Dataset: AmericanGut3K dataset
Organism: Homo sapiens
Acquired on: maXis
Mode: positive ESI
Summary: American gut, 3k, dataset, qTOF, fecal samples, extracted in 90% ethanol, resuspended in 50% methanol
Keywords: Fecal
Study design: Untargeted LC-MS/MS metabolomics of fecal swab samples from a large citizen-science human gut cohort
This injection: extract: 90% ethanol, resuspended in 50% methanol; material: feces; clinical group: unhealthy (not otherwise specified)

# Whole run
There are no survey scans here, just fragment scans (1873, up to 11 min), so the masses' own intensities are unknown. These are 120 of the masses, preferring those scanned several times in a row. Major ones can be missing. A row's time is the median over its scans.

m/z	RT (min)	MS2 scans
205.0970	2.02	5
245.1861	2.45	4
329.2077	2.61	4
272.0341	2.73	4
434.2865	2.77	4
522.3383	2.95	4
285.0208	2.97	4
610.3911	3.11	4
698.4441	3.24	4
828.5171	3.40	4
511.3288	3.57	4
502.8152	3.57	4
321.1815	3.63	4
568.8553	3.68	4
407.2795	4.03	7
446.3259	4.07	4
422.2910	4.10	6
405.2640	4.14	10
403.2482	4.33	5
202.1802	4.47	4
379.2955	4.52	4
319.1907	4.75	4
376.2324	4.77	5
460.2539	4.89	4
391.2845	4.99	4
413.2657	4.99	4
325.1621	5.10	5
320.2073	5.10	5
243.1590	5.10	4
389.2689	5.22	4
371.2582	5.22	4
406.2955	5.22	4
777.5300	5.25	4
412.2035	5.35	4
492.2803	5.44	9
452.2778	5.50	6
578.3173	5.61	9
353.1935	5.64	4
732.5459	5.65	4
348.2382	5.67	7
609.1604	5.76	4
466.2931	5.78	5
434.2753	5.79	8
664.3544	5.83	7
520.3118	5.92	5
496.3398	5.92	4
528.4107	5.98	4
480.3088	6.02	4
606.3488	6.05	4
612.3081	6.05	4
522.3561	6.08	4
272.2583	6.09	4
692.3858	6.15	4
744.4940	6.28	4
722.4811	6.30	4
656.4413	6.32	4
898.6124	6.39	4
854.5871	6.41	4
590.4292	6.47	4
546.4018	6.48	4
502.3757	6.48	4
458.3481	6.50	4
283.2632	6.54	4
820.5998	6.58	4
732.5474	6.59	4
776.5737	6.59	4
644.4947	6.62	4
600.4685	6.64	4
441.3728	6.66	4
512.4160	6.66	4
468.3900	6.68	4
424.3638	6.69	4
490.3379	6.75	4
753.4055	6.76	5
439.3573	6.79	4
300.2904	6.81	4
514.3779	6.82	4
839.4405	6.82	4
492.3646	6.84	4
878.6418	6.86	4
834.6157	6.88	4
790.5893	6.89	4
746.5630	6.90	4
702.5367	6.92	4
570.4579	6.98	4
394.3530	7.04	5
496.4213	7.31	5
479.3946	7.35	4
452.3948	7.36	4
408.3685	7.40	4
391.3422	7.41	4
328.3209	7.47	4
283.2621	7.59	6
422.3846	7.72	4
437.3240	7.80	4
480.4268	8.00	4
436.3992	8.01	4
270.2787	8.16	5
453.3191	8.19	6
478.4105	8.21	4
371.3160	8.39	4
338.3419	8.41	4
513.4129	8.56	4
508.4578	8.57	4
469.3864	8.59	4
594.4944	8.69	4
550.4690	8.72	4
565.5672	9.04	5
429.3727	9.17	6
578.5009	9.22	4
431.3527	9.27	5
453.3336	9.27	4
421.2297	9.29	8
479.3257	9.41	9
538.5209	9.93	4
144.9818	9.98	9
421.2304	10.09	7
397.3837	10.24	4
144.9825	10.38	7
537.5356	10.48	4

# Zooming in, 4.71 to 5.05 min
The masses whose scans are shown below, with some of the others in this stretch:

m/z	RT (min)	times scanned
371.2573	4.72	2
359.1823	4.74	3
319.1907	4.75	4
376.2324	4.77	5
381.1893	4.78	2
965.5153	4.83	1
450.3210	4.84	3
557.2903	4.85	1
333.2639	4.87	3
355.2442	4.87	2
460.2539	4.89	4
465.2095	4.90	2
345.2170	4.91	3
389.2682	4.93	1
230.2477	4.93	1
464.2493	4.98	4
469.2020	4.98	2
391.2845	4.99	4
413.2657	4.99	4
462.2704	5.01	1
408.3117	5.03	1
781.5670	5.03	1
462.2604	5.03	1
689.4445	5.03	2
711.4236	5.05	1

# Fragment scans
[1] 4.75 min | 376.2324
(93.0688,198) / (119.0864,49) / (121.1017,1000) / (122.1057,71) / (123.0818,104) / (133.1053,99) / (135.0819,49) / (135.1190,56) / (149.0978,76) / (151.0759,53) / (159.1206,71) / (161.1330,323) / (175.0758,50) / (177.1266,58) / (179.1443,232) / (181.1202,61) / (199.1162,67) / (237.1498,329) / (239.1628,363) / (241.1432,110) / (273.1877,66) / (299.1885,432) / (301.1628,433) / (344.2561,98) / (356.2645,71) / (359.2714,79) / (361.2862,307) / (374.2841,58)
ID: Ion formula C18H34NO7+; adduct and structure open. A better scan would help confirm this.

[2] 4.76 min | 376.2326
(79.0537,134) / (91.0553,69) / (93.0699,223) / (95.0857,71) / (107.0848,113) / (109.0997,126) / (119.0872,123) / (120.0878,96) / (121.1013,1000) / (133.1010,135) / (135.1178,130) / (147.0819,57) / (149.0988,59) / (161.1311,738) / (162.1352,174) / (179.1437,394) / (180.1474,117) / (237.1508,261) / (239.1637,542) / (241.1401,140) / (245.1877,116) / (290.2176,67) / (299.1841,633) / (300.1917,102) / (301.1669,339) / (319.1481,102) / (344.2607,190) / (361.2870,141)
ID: Ion formula C18H34NO7+; adduct and structure open. A better scan would help confirm this.

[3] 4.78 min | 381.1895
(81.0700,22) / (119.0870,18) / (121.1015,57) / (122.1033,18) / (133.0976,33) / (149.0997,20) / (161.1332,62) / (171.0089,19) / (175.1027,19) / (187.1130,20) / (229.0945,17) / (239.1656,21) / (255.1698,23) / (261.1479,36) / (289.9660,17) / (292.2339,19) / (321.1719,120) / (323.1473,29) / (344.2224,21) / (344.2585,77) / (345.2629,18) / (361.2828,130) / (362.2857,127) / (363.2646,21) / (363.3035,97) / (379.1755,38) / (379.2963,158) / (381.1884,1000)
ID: Tentative composition C18H30NaO7+. A better scan would help confirm this.

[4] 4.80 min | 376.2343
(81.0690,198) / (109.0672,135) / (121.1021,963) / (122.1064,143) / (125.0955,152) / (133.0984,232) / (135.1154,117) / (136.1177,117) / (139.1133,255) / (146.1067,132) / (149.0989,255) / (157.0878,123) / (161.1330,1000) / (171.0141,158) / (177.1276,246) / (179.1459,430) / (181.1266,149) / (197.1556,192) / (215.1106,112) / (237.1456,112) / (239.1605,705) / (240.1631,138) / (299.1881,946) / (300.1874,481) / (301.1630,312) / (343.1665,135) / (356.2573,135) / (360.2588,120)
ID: Tentative composition C18H34NO7+. A better scan would help confirm this. Much of the strong signal is not assigned to this ion.

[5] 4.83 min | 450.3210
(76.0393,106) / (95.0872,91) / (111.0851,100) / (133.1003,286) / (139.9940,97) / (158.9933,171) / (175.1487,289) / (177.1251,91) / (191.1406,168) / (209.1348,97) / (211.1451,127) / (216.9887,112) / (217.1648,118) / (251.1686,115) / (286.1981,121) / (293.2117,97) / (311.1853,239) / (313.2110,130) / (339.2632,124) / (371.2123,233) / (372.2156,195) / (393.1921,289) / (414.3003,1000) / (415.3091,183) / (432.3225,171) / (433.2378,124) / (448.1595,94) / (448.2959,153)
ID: Ion formula C26H44NO5+; adduct and structure open. Much of the strong signal is not assigned to this ion.

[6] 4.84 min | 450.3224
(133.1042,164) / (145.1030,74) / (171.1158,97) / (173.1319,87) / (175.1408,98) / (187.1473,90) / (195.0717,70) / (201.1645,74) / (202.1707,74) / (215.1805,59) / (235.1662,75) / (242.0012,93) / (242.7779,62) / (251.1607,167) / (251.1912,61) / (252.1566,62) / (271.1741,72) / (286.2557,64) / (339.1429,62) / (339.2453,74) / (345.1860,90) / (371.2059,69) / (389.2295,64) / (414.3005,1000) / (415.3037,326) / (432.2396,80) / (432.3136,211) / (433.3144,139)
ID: Likely formula C26H43NO5 ([M+H]+, ion C26H44NO5+).

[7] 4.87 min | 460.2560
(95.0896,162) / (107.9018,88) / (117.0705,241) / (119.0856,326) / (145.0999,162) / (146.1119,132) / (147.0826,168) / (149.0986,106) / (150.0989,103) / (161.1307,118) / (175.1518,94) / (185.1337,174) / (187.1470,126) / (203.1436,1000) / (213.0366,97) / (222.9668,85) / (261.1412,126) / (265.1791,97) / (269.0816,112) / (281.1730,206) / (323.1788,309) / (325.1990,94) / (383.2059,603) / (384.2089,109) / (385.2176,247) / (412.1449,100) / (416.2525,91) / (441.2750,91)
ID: Tentative composition C22H38NO9+. A better scan would help confirm this.

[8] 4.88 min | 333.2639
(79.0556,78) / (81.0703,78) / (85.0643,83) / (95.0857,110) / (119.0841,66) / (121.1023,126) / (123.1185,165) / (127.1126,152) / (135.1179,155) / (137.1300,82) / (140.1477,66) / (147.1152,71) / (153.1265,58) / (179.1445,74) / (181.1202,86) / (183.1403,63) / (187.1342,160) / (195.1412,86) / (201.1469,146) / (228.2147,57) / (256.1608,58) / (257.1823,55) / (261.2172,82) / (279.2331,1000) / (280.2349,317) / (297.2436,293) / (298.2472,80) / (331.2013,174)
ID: Ion formula C18H37O5+; adduct and structure open. A better scan would help confirm this. Estimated probability 0.96.
Ranked candidates for C18H36O5 [M+H]+:
  Isophloionolic acid, O=C(O)CCCCCCCC(O)C(O)CCCCCCCCO, p=13%
  9,10,13-trihydroxystearic acid, CCCCCC(O)CCC(O)C(O)CCCCCCCC(=O)O, p=4%
  9,10,12-trihydroxyoctadecanoic acid, CCCCCCC(O)CC(O)C(O)CCCCCCCC(=O)O, p=3%
  other, p=80%
Fragment ions:
  81.0703 C6H9+
  85.0643 C5H9O+
  95.0857 C7H11+
  127.1126 C8H15O+
  135.1179 C10H15+
  153.1265 C10H17O+
  279.2331 C18H31O2+ loss of 3 H2O
  297.2436 C18H33O3+ loss of 2 H2O

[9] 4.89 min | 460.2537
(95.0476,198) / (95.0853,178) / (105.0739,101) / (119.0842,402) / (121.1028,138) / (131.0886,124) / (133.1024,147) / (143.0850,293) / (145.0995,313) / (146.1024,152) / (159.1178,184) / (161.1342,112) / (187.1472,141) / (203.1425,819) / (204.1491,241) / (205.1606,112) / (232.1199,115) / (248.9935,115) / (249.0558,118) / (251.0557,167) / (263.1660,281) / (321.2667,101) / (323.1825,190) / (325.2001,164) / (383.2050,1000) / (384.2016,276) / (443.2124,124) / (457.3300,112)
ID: Tentative composition C22H38NO9+. Estimated probability 0.83.
Fragment ions:
  95.0853 C7H11+
  143.0850 C11H11+
  159.1178 C12H15+
  203.1425 C14H19O+
  249.0558 C16H9O3+
  251.0557 C12H11O6+
  263.1660 C19H21N+•
  321.2667 C20H35NO2+•
  325.2001 C18H29O5+
  383.2050 C20H31O7+ loss of C2H7NO2
  384.2016 C19H30NO7+ loss of C3H8O2

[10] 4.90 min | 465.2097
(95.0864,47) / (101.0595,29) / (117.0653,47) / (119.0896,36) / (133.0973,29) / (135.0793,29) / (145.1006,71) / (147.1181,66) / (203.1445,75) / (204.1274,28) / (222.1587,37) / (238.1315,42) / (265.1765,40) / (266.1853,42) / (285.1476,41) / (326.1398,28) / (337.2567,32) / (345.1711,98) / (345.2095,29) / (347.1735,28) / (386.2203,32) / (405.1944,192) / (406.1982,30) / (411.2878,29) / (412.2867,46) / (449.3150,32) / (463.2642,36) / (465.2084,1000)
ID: Tentative composition C22H34NaO9+. A better scan would help confirm this.

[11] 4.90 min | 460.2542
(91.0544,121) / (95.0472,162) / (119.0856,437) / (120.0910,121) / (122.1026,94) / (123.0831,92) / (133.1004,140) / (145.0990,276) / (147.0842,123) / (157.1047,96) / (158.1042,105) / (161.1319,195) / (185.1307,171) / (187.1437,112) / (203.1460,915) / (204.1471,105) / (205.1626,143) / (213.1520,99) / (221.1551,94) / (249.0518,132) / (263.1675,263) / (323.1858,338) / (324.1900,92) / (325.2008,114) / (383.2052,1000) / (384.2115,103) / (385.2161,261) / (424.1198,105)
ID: Tentative composition C22H38NO9+. A better scan would help confirm this.

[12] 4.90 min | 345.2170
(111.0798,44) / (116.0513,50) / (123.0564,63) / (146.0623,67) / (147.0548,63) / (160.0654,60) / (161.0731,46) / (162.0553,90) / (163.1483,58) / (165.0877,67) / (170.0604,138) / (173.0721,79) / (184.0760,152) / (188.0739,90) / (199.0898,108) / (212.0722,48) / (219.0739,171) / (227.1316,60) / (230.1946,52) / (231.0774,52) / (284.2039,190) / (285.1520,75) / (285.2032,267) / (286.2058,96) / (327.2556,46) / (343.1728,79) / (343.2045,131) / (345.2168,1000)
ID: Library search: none. No formula scored well. Fragments with one fitting formula: 163.1483 C12H19+.

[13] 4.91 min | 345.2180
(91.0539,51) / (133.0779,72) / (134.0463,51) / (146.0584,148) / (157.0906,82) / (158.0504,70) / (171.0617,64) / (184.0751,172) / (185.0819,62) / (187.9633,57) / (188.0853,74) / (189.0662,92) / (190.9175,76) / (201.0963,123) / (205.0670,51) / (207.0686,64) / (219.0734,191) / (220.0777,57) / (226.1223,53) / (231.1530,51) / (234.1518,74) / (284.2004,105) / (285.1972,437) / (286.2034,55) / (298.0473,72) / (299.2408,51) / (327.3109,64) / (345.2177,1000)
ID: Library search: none. No formula scored well. Mass differences fit C2H4O2 to 285.1972. Fragments with one fitting formula: 134.0463 C5H4N5+, 91.0539 C7H7+.

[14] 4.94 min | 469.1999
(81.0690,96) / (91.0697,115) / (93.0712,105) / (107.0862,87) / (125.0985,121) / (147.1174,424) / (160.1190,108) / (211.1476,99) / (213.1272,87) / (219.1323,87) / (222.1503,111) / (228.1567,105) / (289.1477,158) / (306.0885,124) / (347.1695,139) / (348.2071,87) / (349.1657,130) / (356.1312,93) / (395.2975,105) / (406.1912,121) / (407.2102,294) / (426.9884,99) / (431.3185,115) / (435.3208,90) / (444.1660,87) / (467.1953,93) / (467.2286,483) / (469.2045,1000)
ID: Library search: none. No formula scored well. Fragments with one fitting formula: 147.1174 C11H15+, 107.0862 C8H11+.

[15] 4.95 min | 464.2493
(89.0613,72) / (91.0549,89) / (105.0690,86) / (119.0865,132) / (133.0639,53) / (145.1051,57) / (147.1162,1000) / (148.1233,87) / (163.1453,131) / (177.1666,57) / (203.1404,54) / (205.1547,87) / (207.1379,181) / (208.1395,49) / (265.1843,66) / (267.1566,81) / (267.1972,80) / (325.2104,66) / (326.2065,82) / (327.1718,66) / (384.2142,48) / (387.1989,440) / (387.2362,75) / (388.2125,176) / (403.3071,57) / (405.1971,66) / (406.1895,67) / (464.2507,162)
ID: Likely formula C21H34O10 ([M+NH4]+, ion C21H38NO10+). A better scan would help confirm this. Estimated probability 0.86.
Fragment ions:
  91.0549 C7H7+
  105.0690 C8H9+
  119.0865 C9H11+
  147.1162 C11H15+
  207.1379 C13H19O2+
  464.2507 precursor

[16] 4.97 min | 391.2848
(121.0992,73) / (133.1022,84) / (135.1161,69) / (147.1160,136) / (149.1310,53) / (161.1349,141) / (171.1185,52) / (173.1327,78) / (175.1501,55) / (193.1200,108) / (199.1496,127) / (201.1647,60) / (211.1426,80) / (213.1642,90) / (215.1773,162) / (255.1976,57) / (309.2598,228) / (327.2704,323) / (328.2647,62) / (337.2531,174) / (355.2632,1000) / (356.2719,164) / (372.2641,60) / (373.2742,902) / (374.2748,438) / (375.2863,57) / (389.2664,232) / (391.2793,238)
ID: Ion formula C24H39O4+; adduct and structure open. Estimated probability 0.98. Likely class: Steroids and steroid derivatives. A better scan would help confirm this.
Ranked candidates for C24H38O4 [M+H]+:
  12-Ketolithocholic acid, CC(CCC(=O)O)C1CCC2C3CCC4CC(O)CCC4(C)C3CC(=O)C12C, p=9%
  3beta-Hydroxy-11-oxo-5beta-cholan-24-oic Acid, CC(CCC(=O)O)C1CCC2C3CCC4CC(O)CCC4(C)C3C(=O)CC12C, p=4%
  other, p=87%
Fragment ions:
  135.1161 C10H15+
  147.1160 C11H15+
  173.1327 C13H17+
  201.1647 C15H21+
  213.1642 C16H21+
  337.2531 C24H33O+ loss of 3 H2O
  355.2632 C24H35O2+ loss of 2 H2O
  356.2719 C24H36O2+•
  373.2742 C24H37O3+ loss of H2O

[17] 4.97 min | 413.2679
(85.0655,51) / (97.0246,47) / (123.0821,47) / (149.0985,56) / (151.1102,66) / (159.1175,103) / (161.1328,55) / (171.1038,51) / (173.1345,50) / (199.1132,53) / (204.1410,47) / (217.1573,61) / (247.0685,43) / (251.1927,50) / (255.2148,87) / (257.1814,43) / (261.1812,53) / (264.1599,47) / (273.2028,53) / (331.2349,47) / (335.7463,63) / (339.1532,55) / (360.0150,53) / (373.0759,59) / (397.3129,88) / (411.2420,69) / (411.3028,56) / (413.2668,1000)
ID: Tentative composition C24H38NaO4+. A better scan would help confirm this.

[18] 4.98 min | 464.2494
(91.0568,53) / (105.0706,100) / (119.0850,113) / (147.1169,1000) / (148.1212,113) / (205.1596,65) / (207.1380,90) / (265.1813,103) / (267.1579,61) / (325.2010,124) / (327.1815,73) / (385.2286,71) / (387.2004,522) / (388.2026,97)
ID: Tentative composition C21H38NO10+. Estimated probability 0.66.
Fragment ions:
  105.0706 C8H9+
  119.0850 C9H11+
  147.1169 C11H15+
  205.1596 C14H21O+
  207.1380 C13H19O2+
  265.1813 C16H25O3+
  325.2010 C18H29O5+
  327.1815 C17H27O6+
  387.2004 C19H31O8+ loss of C2H7NO2

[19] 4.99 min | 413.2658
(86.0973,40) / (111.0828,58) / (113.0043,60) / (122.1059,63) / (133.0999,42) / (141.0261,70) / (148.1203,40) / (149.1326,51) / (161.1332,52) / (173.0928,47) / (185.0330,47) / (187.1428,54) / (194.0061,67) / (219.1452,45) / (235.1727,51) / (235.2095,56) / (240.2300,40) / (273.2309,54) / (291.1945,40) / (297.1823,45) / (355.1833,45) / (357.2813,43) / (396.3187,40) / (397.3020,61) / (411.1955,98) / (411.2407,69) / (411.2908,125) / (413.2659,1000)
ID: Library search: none. No formula scored well. Fragments with one fitting formula: 161.1332 C12H17+, 149.1326 C11H17+.

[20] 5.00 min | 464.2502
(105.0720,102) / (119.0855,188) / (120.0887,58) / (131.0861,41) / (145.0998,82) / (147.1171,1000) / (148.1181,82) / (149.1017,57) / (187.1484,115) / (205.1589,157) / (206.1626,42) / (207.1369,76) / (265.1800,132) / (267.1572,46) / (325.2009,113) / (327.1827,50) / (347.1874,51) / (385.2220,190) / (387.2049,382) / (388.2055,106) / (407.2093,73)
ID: Tentative composition C21H38NO10+. Estimated probability 0.66.
Fragment ions:
  119.0855 C9H11+
  131.0861 C10H11+
  147.1171 C11H15+
  187.1484 C14H19+
  205.1589 C14H21O+
  265.1800 C16H25O3+
  325.2009 C18H29O5+
  385.2220 C20H33O7+ loss of CH5NO3

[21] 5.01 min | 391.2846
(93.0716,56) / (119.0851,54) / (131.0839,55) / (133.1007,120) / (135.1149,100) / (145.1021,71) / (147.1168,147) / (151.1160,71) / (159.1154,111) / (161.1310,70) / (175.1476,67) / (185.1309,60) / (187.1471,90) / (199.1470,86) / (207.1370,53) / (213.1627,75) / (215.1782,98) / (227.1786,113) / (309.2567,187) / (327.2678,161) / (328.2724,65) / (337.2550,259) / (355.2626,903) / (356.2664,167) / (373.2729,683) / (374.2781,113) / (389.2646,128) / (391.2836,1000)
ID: Ion formula C24H39O4+; adduct and structure open. A better scan would help confirm this. Estimated probability 0.98.
Fragment ions:
  119.0851 C9H11+
  145.1021 C11H13+
  147.1168 C11H15+
  175.1476 C13H19+
  227.1786 C17H23+
  309.2567 C23H33+
  327.2678 C23H35O+ loss of CH2O2 + H2O
  355.2626 C24H35O2+ loss of 2 H2O
  373.2729 C24H37O3+ loss of H2O
  391.2836 precursor

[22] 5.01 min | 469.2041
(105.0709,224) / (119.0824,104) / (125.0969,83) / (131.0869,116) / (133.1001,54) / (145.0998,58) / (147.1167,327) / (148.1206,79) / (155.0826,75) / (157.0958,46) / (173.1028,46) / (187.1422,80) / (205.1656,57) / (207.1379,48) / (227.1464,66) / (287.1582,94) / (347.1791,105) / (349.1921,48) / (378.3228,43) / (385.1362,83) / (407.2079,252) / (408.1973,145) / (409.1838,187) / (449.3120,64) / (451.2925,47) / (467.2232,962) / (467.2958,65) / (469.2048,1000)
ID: Tentative composition C21H34NaO10+. A better scan would help confirm this.

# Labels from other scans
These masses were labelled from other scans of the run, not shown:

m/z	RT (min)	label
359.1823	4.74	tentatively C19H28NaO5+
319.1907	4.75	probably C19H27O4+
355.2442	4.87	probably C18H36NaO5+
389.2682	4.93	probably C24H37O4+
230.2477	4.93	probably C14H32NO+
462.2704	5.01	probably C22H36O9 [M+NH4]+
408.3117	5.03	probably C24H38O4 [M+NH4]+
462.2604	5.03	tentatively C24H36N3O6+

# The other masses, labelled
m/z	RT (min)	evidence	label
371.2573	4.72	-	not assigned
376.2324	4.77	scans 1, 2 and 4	probably C18H34NO7+
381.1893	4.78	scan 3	tentatively C18H30NaO7+
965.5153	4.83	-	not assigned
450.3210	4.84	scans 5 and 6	probably C26H43NO5 [M+H]+
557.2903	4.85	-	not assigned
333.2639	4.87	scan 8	probably C18H37O5+
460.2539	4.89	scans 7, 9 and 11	tentatively C22H38NO9+
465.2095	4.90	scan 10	tentatively C22H34NaO9+
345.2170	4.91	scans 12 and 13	not assigned
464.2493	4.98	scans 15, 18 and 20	probably C21H34O10 [M+NH4]+
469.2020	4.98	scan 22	tentatively C21H34NaO10+
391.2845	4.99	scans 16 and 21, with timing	probably [M+H]+ of the molecule that gives 408.3117 (C24H38O4)
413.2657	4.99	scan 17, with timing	probably [M+Na]+ of the molecule that gives 408.3117 (C24H38O4)
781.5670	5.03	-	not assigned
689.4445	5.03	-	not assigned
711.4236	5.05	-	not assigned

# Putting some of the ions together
- At 5.03 min, 3 masses probably come from one molecule, C24H38O4: 408.3117 [M+NH4]+, 391.2845 [M+H]+ and 413.2657 [M+Na]+.